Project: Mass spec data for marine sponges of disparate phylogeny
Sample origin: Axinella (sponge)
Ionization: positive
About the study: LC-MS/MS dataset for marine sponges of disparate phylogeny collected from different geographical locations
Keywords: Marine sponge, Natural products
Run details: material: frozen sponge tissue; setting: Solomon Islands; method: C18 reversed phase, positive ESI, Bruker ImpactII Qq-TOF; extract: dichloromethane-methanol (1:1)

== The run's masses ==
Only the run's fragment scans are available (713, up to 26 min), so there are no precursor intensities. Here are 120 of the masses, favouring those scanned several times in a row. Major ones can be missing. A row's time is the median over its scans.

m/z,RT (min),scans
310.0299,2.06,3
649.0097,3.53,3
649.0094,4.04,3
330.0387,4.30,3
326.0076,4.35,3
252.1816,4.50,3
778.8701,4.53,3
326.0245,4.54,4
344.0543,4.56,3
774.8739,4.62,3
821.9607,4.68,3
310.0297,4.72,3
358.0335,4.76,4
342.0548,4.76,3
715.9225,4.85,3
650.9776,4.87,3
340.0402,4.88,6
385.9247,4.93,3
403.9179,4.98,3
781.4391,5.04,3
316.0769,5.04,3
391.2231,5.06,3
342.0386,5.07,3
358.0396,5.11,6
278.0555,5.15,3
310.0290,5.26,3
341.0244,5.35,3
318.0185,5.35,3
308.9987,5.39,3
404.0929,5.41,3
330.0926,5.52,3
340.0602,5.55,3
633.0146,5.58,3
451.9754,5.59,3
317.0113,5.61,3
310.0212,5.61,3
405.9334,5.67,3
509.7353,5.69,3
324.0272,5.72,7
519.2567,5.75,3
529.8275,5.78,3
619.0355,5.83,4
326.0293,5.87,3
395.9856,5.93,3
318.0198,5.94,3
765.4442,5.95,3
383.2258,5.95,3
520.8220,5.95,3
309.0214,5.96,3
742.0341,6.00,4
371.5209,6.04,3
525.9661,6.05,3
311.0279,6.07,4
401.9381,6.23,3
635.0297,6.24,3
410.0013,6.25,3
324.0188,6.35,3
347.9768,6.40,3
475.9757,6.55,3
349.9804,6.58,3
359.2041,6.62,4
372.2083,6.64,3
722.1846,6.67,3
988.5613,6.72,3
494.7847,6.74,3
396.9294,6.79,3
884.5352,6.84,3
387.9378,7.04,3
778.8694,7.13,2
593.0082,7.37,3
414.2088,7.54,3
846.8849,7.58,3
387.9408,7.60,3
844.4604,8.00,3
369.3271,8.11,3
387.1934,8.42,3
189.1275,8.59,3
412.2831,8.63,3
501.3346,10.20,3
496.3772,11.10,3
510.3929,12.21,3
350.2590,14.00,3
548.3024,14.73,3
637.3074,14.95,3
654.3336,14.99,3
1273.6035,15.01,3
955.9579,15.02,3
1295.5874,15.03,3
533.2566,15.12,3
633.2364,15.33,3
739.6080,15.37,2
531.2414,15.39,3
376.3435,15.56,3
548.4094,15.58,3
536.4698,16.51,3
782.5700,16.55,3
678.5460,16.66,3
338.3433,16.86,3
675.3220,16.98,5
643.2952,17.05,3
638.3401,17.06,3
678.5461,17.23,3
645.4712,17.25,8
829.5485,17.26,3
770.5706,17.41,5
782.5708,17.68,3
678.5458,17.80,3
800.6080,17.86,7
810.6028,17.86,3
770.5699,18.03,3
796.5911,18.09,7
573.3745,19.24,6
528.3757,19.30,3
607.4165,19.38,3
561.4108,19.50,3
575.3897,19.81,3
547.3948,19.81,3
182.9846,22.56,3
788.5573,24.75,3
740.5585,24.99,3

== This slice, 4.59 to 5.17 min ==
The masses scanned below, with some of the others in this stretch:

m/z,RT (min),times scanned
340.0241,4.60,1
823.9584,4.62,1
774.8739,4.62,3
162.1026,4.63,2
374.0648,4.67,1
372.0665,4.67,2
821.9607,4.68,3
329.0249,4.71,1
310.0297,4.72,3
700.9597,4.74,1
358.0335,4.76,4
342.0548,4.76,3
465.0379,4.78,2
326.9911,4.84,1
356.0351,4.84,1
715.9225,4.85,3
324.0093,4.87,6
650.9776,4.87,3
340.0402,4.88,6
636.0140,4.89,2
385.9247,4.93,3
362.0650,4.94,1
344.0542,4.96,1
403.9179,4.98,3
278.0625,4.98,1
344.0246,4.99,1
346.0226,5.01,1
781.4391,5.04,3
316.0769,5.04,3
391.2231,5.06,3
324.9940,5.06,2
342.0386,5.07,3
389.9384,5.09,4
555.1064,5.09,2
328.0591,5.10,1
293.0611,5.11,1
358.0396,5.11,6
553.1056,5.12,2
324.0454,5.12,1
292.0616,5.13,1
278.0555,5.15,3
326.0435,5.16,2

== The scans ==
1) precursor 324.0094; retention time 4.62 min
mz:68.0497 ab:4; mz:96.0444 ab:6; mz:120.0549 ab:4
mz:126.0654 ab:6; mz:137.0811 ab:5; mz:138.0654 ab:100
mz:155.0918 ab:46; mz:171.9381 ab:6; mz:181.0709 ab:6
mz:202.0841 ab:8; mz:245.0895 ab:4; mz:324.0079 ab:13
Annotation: Ion C11H11BrN5O2+, likely [M+H]+ of C11H10BrN5O2; structure open. Confidence 0.73.
Peak assignments: 68.0497 = C4H6N+; 96.0444 = C5H6NO+; 126.0654 = C5H8N3O+ (loss of C6H3BrN2O); 137.0811 = C6H9N4+ (loss of C5H2BrNO2); 138.0654 = C6H8N3O+ (loss of C5H3BrN2O); 181.0709 = C7H9N4O2+ (loss of C4H2BrN); 324.0079 = C11H11BrN5O2+ precursor
Structure candidates for C11H10BrN5O2 [M+H]+, most likely first: Nc1ncc(C(=O)C2CN=C(c3cc(Br)c[nH]3)O2)[nH]1: 0.06; Nc1nc(O)c(C2=CCNC(=O)c3[nH]c(Br)cc32)[nH]1: 0.04; something else: 0.90

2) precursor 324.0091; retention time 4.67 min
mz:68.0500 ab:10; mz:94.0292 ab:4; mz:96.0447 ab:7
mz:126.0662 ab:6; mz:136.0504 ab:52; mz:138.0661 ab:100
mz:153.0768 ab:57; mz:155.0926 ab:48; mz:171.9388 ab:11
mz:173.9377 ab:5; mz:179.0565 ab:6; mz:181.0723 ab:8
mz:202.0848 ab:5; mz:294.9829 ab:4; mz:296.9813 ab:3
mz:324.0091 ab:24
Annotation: Ion C11H11BrN5O2+, likely [M+H]+ of C11H10BrN5O2; structure open. Confidence 0.89.
Peak assignments: 68.0500 = C4H6N+; 94.0292 = C5H4NO+; 96.0447 = C5H6NO+; 126.0662 = C5H8N3O+ (loss of C6H3BrN2O); 136.0504 = C6H6N3O+ (loss of C5H5BrN2O); 138.0661 = C6H8N3O+ (loss of C5H3BrN2O); 153.0768 = C6H9N4O+ (loss of C5H2BrNO); 171.9388 = C5H3BrNO+ (loss of C6H8N4O); 179.0565 = C7H7N4O2+ (loss of C4H4BrN); 181.0723 = C7H9N4O2+ (loss of C4H2BrN); 324.0091 = C11H11BrN5O2+ precursor

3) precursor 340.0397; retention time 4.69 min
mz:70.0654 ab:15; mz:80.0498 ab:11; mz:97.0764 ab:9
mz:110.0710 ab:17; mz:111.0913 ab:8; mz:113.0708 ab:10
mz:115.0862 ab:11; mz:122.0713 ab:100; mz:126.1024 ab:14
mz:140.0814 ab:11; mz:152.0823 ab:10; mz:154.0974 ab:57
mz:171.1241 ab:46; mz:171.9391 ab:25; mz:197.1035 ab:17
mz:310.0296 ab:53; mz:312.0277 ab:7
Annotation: Ion C12H15BrN5O2+, likely [M+H]+ of C12H14BrN5O2; structure open. This scan alone may not settle the call. Confidence 0.86.
Peak assignments: 70.0654 = C4H8N+; 80.0498 = C5H6N+; 97.0764 = C5H9N2+; 110.0710 = C5H8N3+; 111.0913 = C6H11N2+; 113.0708 = C5H9N2O+; 115.0862 = C5H11N2O+; 122.0713 = C6H8N3+; 126.1024 = C6H12N3+; 140.0814 = C6H10N3O+ (loss of C6H5BrN2O); 152.0823 = C7H10N3O+ (loss of C5H5BrN2O); 154.0974 = C7H12N3O+ (loss of C5H3BrN2O); 171.9391 = C5H3BrNO+ (loss of C7H12N4O); 197.1035 = C8H13N4O2+ (loss of C4H2BrN); 310.0296 = C11H13BrN5O+ (loss of CH2O)

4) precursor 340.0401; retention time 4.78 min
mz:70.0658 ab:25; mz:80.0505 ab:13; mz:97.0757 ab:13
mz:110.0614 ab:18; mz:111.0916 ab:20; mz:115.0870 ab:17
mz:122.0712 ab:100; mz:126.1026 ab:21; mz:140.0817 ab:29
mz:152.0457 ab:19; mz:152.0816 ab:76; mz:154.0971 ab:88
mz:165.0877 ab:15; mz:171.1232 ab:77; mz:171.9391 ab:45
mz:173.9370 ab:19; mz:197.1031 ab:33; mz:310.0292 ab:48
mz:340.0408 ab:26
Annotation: Best ion formula, uncertain: C12H15BrN5O2+. This scan alone may not settle the call. Confidence 0.82.
Peak assignments: 70.0658 = C4H8N+; 80.0505 = C5H6N+; 97.0757 = C5H9N2+; 110.0614 = C6H8NO+; 111.0916 = C6H11N2+; 115.0870 = C5H11N2O+; 122.0712 = C6H8N3+; 126.1026 = C6H12N3+; 140.0817 = C6H10N3O+ (loss of C6H5BrN2O); 152.0457 = C6H6N3O2+ (loss of C6H9BrN2); 152.0816 = C7H10N3O+ (loss of C5H5BrN2O); 154.0971 = C7H12N3O+ (loss of C5H3BrN2O); 171.9391 = C5H3BrNO+ (loss of C7H12N4O); 197.1031 = C8H13N4O2+ (loss of C4H2BrN); 310.0292 = C11H13BrN5O+ (loss of CH2O); 340.0408 = C12H15BrN5O2+ precursor

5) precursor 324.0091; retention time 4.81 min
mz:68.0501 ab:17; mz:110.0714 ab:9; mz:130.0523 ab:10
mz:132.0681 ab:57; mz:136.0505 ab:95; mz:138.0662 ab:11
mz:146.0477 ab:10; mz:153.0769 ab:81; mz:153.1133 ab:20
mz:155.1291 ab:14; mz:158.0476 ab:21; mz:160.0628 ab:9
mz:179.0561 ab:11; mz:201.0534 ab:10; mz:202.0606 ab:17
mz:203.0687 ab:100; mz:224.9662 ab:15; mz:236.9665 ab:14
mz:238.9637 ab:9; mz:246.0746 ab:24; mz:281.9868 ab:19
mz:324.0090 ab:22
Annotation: Ion C11H11BrN5O2+, likely [M+H]+ of C11H10BrN5O2; structure open. Confidence 0.96.
Peak assignments: 68.0501 = C4H6N+; 110.0714 = C5H8N3+; 136.0505 = C6H6N3O+ (loss of C5H5BrN2O); 138.0662 = C6H8N3O+ (loss of C5H3BrN2O); 153.0769 = C6H9N4O+ (loss of C5H2BrNO); 160.0628 = C7H6N5+ (loss of C4H5BrO2); 179.0561 = C7H7N4O2+ (loss of C4H4BrN); 202.0606 = C10H8N3O2+ (loss of CH3BrN2); 224.9662 = C8H6BrN2O+ (loss of C3H5N3O); 236.9665 = C9H6BrN2O+ (loss of C2H5N3O); 281.9868 = C10H9BrN3O2+ (loss of CH2N2); 324.0090 = C11H11BrN5O2+ precursor

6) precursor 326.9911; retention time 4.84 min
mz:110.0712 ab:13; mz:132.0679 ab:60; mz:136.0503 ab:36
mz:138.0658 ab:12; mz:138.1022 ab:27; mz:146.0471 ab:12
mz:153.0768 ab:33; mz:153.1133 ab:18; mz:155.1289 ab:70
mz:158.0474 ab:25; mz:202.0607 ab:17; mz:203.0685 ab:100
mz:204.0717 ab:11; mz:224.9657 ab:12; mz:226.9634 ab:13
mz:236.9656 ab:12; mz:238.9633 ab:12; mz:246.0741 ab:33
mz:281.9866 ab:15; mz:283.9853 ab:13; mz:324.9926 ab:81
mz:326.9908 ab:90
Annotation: Precursor loses HNCO to 283.9853.

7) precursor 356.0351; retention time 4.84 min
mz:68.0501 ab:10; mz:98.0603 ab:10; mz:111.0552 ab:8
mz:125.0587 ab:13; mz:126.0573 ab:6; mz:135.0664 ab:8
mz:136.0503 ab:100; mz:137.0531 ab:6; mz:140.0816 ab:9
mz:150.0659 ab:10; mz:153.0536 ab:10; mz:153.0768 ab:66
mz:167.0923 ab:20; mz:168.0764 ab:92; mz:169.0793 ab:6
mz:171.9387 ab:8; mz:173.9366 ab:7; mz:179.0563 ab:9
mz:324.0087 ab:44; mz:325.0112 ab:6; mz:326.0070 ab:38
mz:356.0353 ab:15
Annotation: Ion C12H15BrN5O3+, likely [M+H]+ of C12H14BrN5O3; structure open. Confidence 0.99. Class: Carboxylic acids and derivatives.
Peak assignments: 68.0501 = C4H6N+; 98.0603 = C5H8NO+; 111.0552 = C5H7N2O+; 135.0664 = C6H7N4+; 136.0503 = C6H6N3O+; 140.0816 = C6H10N3O+; 150.0659 = C7H8N3O+; 153.0768 = C6H9N4O+; 167.0923 = C7H11N4O+ (loss of C5H4BrNO2); 168.0764 = C7H10N3O2+ (loss of C5H5BrN2O); 171.9387 = C5H3BrNO+ (loss of C7H12N4O2); 179.0563 = C7H7N4O2+ (loss of C5H8BrNO); 324.0087 = C11H11BrN5O2+ (loss of CH4O); 356.0353 = C12H15BrN5O3+ precursor
Structure candidates for C12H14BrN5O3 [M+H]+, most likely first: COC(C=C1NC(=N)NC1=O)CNC(=O)c1cc(Br)c[nH]1: 0.23; COC1(C=CCNC(=O)c2cc(Br)c[nH]2)NC(=N)NC1=O (in silico): 0.09; something else: 0.68

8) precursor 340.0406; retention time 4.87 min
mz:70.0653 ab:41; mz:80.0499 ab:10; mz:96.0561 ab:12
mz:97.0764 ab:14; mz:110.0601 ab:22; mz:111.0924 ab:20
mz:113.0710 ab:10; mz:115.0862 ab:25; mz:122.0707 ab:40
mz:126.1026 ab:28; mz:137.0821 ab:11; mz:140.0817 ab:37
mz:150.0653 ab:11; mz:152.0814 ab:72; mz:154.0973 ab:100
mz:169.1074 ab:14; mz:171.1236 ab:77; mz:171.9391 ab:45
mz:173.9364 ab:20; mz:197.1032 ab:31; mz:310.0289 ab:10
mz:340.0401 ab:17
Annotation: Ion C12H15BrN5O2+, likely [M+H]+ of C12H14BrN5O2; structure open. This scan alone may not settle the call. Confidence 0.79.
Peak assignments: 70.0653 = C4H8N+; 80.0499 = C5H6N+; 96.0561 = C4H6N3+; 97.0764 = C5H9N2+; 110.0601 = C6H8NO+; 111.0924 = C6H11N2+; 113.0710 = C5H9N2O+; 115.0862 = C5H11N2O+; 122.0707 = C6H8N3+; 126.1026 = C6H12N3+; 137.0821 = C6H9N4+; 140.0817 = C6H10N3O+ (loss of C6H5BrN2O); 150.0653 = C7H8N3O+ (loss of C5H7BrN2O); 152.0814 = C7H10N3O+ (loss of C5H5BrN2O); 154.0973 = C7H12N3O+ (loss of C5H3BrN2O); 169.1074 = C7H13N4O+ (loss of C5H2BrNO); 171.9391 = C5H3BrNO+ (loss of C7H12N4O); 197.1032 = C8H13N4O2+ (loss of C4H2BrN); 310.0289 = C11H13BrN5O+ (loss of CH2O); 340.0401 = C12H15BrN5O2+ precursor

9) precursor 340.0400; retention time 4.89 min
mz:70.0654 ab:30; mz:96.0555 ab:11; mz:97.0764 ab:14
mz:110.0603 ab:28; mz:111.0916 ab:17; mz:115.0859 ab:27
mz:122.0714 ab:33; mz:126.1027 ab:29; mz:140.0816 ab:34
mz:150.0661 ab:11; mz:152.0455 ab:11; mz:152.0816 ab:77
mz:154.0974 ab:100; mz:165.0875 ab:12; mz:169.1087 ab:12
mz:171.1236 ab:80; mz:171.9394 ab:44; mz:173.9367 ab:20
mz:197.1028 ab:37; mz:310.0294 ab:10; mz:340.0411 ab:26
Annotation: Ion C12H15BrN5O2+, likely [M+H]+ of C12H14BrN5O2; structure open. This scan alone may not settle the call. Confidence 0.85.
Peak assignments: 70.0654 = C4H8N+; 96.0555 = C4H6N3+; 97.0764 = C5H9N2+; 110.0603 = C6H8NO+; 111.0916 = C6H11N2+; 115.0859 = C5H11N2O+; 122.0714 = C6H8N3+; 126.1027 = C6H12N3+; 140.0816 = C6H10N3O+ (loss of C6H5BrN2O); 150.0661 = C7H8N3O+ (loss of C5H7BrN2O); 152.0455 = C6H6N3O2+ (loss of C6H9BrN2); 152.0816 = C7H10N3O+ (loss of C5H5BrN2O); 154.0974 = C7H12N3O+ (loss of C5H3BrN2O); 169.1087 = C7H13N4O+ (loss of C5H2BrNO); 171.9394 = C5H3BrNO+ (loss of C7H12N4O); 197.1028 = C8H13N4O2+ (loss of C4H2BrN); 310.0294 = C11H13BrN5O+ (loss of CH2O); 340.0411 = C12H15BrN5O2+ precursor

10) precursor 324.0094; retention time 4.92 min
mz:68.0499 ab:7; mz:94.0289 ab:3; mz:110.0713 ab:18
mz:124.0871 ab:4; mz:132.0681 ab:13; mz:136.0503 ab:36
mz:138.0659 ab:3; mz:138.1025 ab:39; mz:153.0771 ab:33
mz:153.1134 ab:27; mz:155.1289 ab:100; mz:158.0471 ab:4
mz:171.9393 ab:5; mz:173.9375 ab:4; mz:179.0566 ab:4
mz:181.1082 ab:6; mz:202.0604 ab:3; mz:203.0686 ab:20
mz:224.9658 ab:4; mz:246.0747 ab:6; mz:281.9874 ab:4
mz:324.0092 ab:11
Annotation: Ion C11H11BrN5O2+, likely [M+H]+ of C11H10BrN5O2; structure open. Much of the strong signal is not assigned to this ion.

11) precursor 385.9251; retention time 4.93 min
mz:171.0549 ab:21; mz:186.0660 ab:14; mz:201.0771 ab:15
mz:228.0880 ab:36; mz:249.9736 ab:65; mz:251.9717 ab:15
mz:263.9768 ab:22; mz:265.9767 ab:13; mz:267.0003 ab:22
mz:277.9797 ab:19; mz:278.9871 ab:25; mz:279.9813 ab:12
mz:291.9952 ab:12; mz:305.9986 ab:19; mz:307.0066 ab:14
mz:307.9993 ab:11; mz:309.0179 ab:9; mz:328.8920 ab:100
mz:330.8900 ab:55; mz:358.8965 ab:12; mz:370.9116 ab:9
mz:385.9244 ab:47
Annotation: Ion C11H10Br2N5O+, likely [M+H]+ of C11H9Br2N5O; structure open. Confidence 0.96.
Peak assignments: 171.0549 = C10H7N2O+; 186.0660 = C10H8N3O+ (loss of CH2Br2N2); 201.0771 = C10H9N4O+ (loss of CHBr2N); 249.9736 = C8H5BrN5+ (loss of C3H5BrO); 263.9768 = C10H7BrN3O+ (loss of CH3BrN2); 278.9871 = C10H8BrN4O+ (loss of CH2BrN); 279.9813 = C9H7BrN5O+ (loss of C2H3Br); 305.9986 = C11H9BrN5O+ (loss of HBr); 328.8920 = C10H7Br2N2O+ (loss of CH3N3); 385.9244 = C11H10Br2N5O+ precursor
Structure candidates for C11H9Br2N5O [M+H]+, most likely first: Stevensine, Nc1nc(C2=CCNC(=O)c3[nH]c(Br)c(Br)c32)c[nH]1: 0.26; N=c1[nH]cc(C2=CCNC(=O)c3[nH]cc(Br)c32)n1Br: 0.05; something else: 0.69

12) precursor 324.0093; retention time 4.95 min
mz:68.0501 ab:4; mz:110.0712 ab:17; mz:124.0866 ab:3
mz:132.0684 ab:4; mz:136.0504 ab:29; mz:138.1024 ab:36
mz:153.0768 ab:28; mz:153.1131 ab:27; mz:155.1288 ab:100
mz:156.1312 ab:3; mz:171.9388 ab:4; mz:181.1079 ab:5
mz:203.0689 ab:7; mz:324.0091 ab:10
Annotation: Ion C11H11BrN5O2+, likely [M+H]+ of C11H10BrN5O2; structure open. Much of the strong signal is not assigned to this ion.

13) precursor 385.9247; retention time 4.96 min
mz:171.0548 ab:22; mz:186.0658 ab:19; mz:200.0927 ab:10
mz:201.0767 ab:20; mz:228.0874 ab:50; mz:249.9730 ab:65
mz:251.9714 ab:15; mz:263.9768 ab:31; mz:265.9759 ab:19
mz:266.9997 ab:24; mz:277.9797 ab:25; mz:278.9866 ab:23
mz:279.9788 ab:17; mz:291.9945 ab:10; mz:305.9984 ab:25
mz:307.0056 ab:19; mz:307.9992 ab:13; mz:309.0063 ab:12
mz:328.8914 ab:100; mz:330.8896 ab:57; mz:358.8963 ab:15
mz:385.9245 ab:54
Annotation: Ion C11H10Br2N5O+, likely [M+H]+ of C11H9Br2N5O; structure open. Confidence 0.96.
Peak assignments: 171.0548 = C10H7N2O+; 186.0658 = C10H8N3O+ (loss of CH2Br2N2); 200.0927 = C10H10N5+ (loss of CBr2O); 201.0767 = C10H9N4O+ (loss of CHBr2N); 249.9730 = C8H5BrN5+ (loss of C3H5BrO); 263.9768 = C10H7BrN3O+ (loss of CH3BrN2); 278.9866 = C10H8BrN4O+ (loss of CH2BrN); 305.9984 = C11H9BrN5O+ (loss of HBr); 328.8914 = C10H7Br2N2O+ (loss of CH3N3); 385.9245 = C11H10Br2N5O+ precursor
Structure candidates for C11H9Br2N5O [M+H]+, most likely first: Stevensine, Nc1nc(C2=CCNC(=O)c3[nH]c(Br)c(Br)c32)c[nH]1: 0.26; N=c1[nH]cc(C2=CCNC(=O)c3[nH]cc(Br)c32)n1Br: 0.05; something else: 0.69

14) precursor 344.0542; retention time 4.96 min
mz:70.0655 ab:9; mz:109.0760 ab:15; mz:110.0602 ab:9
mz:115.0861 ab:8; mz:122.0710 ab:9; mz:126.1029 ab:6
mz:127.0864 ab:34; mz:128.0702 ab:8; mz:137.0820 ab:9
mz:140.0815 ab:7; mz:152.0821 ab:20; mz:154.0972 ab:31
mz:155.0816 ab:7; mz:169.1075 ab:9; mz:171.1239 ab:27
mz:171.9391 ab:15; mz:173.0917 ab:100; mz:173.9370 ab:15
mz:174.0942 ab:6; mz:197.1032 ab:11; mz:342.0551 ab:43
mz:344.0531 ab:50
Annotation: Fragments with one fitting formula: 115.0861 C5H11N2O+, 109.0760 C6H9N2+, 70.0655 C4H8N+.

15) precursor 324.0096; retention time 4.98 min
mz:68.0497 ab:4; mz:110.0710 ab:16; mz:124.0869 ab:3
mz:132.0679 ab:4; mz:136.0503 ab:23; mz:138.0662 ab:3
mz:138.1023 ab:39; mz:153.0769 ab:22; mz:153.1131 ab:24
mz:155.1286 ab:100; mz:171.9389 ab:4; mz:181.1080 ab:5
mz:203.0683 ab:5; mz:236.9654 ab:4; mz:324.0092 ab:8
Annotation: Ion C11H11BrN5O2+, likely [M+H]+ of C11H10BrN5O2; structure open. Much of the strong signal is not assigned to this ion.

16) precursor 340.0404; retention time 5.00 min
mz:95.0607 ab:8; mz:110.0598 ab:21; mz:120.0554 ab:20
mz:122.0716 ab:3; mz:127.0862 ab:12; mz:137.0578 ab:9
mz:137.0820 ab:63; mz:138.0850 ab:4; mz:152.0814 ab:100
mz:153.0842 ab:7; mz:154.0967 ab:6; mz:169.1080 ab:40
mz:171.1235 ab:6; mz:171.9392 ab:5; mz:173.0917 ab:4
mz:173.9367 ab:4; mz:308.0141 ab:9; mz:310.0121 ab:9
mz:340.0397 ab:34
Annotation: Ion C12H15BrN5O2+, likely [M+H]+ of C12H14BrN5O2; structure open. Confidence 0.97.
Peak assignments: 95.0607 = C5H7N2+; 110.0598 = C6H8NO+; 120.0554 = C6H6N3+; 127.0862 = C6H11N2O+; 137.0820 = C6H9N4+; 152.0814 = C7H10N3O+ (loss of C5H5BrN2O); 154.0967 = C7H12N3O+ (loss of C5H3BrN2O); 169.1080 = C7H13N4O+ (loss of C5H2BrNO); 171.9392 = C5H3BrNO+ (loss of C7H12N4O); 308.0141 = C11H11BrN5O+ (loss of CH4O); 340.0397 = C12H15BrN5O2+ precursor

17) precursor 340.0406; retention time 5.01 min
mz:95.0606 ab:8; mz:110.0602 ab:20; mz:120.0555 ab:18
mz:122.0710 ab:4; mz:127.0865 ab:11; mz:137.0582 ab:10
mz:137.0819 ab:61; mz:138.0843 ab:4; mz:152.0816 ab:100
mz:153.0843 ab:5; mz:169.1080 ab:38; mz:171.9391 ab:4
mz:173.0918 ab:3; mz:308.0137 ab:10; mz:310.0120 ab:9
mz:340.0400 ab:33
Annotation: Ion C12H15BrN5O2+, likely [M+H]+ of C12H14BrN5O2; structure open. Confidence 0.97.
Peak assignments: 95.0606 = C5H7N2+; 110.0602 = C6H8NO+; 120.0555 = C6H6N3+; 127.0865 = C6H11N2O+; 137.0819 = C6H9N4+; 152.0816 = C7H10N3O+ (loss of C5H5BrN2O); 169.1080 = C7H13N4O+ (loss of C5H2BrNO); 171.9391 = C5H3BrNO+ (loss of C7H12N4O); 308.0137 = C11H11BrN5O+ (loss of CH4O); 340.0400 = C12H15BrN5O2+ precursor

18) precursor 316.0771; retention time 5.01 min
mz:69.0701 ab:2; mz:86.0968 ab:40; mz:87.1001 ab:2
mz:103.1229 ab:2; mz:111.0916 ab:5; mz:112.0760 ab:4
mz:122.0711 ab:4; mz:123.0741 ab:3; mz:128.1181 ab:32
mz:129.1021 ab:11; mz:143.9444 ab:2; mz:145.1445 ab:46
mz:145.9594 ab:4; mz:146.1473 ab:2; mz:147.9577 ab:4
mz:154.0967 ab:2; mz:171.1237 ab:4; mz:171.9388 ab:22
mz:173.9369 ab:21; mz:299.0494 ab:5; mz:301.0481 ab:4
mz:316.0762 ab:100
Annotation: [M+H]+ of C11H18BrN5O; best candidate, uncertain: Laughine, N=C(N)NCCCCCNC(=O)c1cc(Br)c[nH]1. Confidence 0.54. Class: Carboxylic acids and derivatives.
Peak assignments: 69.0701 = C5H9+; 86.0968 = C5H12N+; 103.1229 = C5H15N2+; 111.0916 = C6H11N2+; 112.0760 = C6H10NO+; 122.0711 = C6H8N3+ (loss of C5H11BrN2O); 128.1181 = C6H14N3+ (loss of C5H5BrN2O); 129.1021 = C6H13N2O+ (loss of C5H6BrN3); 143.9444 = C4H3BrN+ (loss of C7H16N4O); 145.1445 = C6H17N4+ (loss of C5H2BrNO); 145.9594 = C4H5BrN+ (loss of C7H14N4O); 154.0967 = C7H12N3O+ (loss of C4H7BrN2); 171.1237 = C7H15N4O+ (loss of C4H4BrN); 171.9388 = C5H3BrNO+ (loss of C6H16N4); 299.0494 = C11H16BrN4O+ (loss of NH3); 316.0762 = C11H19BrN5O+ precursor
Structure candidates for C11H18BrN5O [M+H]+, most likely first: Laughine, N=C(N)NCCCCCNC(=O)c1cc(Br)c[nH]1: 0.54; something else: 0.46

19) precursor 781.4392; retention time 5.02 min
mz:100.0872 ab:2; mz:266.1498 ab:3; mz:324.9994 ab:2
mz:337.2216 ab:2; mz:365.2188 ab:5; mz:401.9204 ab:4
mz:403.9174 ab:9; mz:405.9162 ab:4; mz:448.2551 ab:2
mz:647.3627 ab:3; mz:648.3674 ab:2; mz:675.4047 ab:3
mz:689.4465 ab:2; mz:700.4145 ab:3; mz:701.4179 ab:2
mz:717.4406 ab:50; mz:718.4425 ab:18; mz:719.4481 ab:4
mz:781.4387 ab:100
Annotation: [M+H]+ of C35H60N10O8S; a weak lead is Hymenamide F, CC(C)CC1NC(=O)C(CC[S+](C)[O-])NC(=O)C(C(C)C)NC(=O)C(C)NC(=O)C2CCCN2C(=O)C2CCCN2C(=O)C(CCCNC(=N)N)NC1=O or something close to it. Confidence 0.52. Class: Carboxylic acids and derivatives.
Structure candidates for C35H60N10O8S [M+H]+, most likely first: Hymenamide F, CC(C)CC1NC(=O)C(CC[S+](C)[O-])NC(=O)C(C(C)C)NC(=O)C(C)NC(=O)C2CCCN2C(=O)C2CCCN2C(=O)C(CCCNC(=N)N)NC1=O: 0.23; something else: 0.77

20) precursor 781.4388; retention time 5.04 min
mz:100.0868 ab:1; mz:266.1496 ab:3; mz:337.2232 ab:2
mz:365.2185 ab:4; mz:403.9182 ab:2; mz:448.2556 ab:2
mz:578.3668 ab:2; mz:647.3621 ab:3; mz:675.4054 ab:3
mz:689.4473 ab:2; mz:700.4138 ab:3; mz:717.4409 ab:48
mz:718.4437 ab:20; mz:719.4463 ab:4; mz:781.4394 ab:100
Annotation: [M+H]+ of C35H60N10O8S; a weak lead is Hymenamide F, CC(C)CC1NC(=O)C(CC[S+](C)[O-])NC(=O)C(C(C)C)NC(=O)C(C)NC(=O)C2CCCN2C(=O)C2CCCN2C(=O)C(CCCNC(=N)N)NC1=O or something close to it. Confidence 0.52. Class: Carboxylic acids and derivatives.
Structure candidates for C35H60N10O8S [M+H]+, most likely first: Hymenamide F, CC(C)CC1NC(=O)C(CC[S+](C)[O-])NC(=O)C(C(C)C)NC(=O)C(C)NC(=O)C2CCCN2C(=O)C2CCCN2C(=O)C(CCCNC(=N)N)NC1=O: 0.23; something else: 0.77

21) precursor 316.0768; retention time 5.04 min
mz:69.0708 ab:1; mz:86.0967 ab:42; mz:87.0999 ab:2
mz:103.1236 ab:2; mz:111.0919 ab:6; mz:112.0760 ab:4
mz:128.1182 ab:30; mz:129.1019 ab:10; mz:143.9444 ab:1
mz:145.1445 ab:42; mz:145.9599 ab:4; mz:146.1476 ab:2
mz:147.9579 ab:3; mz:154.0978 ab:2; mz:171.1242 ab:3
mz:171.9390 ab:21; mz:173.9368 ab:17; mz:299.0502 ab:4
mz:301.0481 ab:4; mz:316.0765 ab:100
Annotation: [M+H]+ of C11H18BrN5O; best candidate, uncertain: Laughine, N=C(N)NCCCCCNC(=O)c1cc(Br)c[nH]1. Confidence 0.54. Class: Carboxylic acids and derivatives.
Peak assignments: 86.0967 = C5H12N+; 103.1236 = C5H15N2+; 111.0919 = C6H11N2+; 112.0760 = C6H10NO+; 128.1182 = C6H14N3+ (loss of C5H5BrN2O); 129.1019 = C6H13N2O+ (loss of C5H6BrN3); 145.1445 = C6H17N4+ (loss of C5H2BrNO); 145.9599 = C4H5BrN+ (loss of C7H14N4O); 171.1242 = C7H15N4O+ (loss of C4H4BrN); 171.9390 = C5H3BrNO+ (loss of C6H16N4); 299.0502 = C11H16BrN4O+ (loss of NH3); 316.0765 = C11H19BrN5O+ precursor
Structure candidates for C11H18BrN5O [M+H]+, most likely first: Laughine, N=C(N)NCCCCCNC(=O)c1cc(Br)c[nH]1: 0.54; something else: 0.46

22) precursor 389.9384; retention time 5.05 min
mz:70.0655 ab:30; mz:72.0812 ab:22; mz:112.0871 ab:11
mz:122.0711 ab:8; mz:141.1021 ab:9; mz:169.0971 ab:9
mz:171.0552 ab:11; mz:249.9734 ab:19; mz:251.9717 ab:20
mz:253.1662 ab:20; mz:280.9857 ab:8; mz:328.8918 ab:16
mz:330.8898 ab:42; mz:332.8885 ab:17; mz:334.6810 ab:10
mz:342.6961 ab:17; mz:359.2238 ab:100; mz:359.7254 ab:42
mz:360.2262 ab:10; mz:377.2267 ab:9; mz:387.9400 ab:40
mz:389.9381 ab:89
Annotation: Likely inorganic or metal-containing ion. This scan alone may not settle the call. Confidence 0.67.

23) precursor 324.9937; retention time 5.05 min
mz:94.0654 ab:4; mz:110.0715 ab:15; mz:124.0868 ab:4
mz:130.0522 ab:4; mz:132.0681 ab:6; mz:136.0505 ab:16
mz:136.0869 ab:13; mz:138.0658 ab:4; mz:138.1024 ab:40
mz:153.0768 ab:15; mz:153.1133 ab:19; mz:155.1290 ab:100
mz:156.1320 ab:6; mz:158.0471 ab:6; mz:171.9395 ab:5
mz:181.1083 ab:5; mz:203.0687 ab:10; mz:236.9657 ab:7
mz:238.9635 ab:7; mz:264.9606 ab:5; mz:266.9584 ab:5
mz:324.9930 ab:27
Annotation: Best ion formula, uncertain: C11H10BrN4O3+. This scan alone may not settle the call. Much of the strong signal is not assigned to this ion.

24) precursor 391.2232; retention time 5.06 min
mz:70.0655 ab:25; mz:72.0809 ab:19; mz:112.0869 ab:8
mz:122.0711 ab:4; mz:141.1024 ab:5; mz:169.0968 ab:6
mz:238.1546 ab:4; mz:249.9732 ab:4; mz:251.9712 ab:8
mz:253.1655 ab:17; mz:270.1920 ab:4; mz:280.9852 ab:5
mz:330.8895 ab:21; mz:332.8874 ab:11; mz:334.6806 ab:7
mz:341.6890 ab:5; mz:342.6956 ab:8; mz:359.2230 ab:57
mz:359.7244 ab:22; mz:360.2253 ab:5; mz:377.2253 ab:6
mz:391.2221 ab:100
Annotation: Fragments with one fitting formula: 72.0809 C4H10N+, 70.0655 C4H8N+.

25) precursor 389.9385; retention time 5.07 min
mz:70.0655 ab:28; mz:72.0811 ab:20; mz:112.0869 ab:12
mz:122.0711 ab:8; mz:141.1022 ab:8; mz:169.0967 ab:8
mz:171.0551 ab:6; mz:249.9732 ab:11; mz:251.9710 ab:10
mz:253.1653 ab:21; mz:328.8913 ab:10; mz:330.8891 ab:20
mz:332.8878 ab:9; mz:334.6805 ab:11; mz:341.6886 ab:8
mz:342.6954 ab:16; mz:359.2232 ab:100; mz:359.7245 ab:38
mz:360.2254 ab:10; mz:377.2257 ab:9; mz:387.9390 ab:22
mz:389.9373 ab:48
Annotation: Likely inorganic or metal-containing ion. This scan alone may not settle the call. Confidence 0.70.

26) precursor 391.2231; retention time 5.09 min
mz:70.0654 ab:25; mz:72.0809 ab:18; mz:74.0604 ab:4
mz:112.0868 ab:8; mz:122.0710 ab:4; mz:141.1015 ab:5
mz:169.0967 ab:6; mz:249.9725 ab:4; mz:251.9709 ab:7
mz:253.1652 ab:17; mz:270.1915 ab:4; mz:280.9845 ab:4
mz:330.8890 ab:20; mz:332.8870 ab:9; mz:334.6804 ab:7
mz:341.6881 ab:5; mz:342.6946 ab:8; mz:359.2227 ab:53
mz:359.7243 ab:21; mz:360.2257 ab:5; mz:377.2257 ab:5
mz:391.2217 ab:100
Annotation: Fragments with one fitting formula: 74.0604 C3H8NO+, 72.0809 C4H10N+, 70.0654 C4H8N+.

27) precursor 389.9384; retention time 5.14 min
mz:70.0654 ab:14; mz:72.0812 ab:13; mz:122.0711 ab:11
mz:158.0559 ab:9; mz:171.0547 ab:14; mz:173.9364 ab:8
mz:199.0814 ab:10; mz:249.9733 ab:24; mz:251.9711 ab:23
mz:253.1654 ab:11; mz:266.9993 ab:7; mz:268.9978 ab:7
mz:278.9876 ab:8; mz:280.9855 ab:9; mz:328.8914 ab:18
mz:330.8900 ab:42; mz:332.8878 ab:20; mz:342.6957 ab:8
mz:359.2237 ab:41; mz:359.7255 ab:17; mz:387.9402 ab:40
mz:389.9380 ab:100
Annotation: Likely inorganic or metal-containing ion. This scan alone may not settle the call. Confidence 0.74.

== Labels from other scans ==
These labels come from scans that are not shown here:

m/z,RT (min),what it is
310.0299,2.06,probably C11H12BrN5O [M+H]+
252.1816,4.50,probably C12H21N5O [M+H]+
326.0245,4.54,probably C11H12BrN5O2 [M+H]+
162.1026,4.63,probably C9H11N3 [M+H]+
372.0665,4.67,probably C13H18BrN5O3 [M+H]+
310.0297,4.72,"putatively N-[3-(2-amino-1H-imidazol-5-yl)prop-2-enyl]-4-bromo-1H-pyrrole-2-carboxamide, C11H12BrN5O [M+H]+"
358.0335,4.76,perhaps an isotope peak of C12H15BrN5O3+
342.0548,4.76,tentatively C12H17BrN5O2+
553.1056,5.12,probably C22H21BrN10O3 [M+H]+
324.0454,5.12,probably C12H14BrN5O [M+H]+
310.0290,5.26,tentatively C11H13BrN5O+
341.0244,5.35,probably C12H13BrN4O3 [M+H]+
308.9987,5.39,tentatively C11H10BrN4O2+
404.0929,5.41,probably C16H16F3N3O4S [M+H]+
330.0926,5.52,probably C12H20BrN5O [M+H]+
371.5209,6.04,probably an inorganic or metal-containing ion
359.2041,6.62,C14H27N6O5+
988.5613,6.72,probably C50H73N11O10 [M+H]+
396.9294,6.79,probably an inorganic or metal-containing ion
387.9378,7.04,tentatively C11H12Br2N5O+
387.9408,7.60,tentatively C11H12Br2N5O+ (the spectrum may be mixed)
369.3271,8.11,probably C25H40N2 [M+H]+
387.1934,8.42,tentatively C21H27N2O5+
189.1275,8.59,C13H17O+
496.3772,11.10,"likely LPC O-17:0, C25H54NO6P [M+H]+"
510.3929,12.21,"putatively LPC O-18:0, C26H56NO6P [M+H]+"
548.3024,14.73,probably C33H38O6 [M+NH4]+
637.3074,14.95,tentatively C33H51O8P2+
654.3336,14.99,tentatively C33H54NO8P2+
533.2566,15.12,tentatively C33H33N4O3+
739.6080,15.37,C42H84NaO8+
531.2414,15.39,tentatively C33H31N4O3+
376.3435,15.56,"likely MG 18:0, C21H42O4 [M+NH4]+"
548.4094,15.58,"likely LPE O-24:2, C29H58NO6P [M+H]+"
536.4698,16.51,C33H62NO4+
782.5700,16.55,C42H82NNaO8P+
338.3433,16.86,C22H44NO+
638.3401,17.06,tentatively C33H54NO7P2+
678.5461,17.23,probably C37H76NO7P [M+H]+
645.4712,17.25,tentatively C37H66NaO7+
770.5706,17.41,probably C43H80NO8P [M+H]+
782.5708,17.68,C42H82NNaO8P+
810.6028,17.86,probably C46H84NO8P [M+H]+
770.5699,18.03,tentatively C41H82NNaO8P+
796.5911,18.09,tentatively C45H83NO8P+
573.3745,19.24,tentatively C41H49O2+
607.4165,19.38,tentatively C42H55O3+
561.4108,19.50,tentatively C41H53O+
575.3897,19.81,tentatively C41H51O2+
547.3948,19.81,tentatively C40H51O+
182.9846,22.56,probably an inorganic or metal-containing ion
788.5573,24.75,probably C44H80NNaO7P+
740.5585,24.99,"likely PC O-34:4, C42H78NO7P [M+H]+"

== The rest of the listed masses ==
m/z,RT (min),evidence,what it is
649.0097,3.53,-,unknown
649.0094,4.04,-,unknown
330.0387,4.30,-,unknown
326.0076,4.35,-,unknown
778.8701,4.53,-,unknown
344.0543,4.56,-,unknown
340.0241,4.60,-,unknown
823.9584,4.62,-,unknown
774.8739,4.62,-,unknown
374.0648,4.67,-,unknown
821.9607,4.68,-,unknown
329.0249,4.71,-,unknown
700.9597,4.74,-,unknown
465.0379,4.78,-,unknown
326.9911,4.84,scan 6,unknown
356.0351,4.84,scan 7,probably C12H14BrN5O3 [M+H]+
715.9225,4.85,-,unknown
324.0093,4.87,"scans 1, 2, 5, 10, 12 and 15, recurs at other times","probably C11H10BrN5O2 [M+H]+ (perhaps background, or a peak's tail)"
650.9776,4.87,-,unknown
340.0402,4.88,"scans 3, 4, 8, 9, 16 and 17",probably C12H14BrN5O2 [M+H]+
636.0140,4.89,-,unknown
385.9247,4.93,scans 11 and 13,probably C11H9Br2N5O [M+H]+
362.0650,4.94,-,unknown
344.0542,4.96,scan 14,unknown
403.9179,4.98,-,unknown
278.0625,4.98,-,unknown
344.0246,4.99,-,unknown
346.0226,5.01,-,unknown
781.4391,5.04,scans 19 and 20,"tentatively Hymenamide F or an isomer, C35H60N10O8S [M+H]+"
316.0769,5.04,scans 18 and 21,"tentatively Laughine, C11H18BrN5O [M+H]+"
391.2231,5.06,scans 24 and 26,unknown
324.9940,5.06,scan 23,tentatively C11H10BrN4O3+ (the spectrum may be mixed)
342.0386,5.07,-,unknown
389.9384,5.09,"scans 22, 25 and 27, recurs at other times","probably an inorganic or metal-containing ion (perhaps background, or a peak's tail)"
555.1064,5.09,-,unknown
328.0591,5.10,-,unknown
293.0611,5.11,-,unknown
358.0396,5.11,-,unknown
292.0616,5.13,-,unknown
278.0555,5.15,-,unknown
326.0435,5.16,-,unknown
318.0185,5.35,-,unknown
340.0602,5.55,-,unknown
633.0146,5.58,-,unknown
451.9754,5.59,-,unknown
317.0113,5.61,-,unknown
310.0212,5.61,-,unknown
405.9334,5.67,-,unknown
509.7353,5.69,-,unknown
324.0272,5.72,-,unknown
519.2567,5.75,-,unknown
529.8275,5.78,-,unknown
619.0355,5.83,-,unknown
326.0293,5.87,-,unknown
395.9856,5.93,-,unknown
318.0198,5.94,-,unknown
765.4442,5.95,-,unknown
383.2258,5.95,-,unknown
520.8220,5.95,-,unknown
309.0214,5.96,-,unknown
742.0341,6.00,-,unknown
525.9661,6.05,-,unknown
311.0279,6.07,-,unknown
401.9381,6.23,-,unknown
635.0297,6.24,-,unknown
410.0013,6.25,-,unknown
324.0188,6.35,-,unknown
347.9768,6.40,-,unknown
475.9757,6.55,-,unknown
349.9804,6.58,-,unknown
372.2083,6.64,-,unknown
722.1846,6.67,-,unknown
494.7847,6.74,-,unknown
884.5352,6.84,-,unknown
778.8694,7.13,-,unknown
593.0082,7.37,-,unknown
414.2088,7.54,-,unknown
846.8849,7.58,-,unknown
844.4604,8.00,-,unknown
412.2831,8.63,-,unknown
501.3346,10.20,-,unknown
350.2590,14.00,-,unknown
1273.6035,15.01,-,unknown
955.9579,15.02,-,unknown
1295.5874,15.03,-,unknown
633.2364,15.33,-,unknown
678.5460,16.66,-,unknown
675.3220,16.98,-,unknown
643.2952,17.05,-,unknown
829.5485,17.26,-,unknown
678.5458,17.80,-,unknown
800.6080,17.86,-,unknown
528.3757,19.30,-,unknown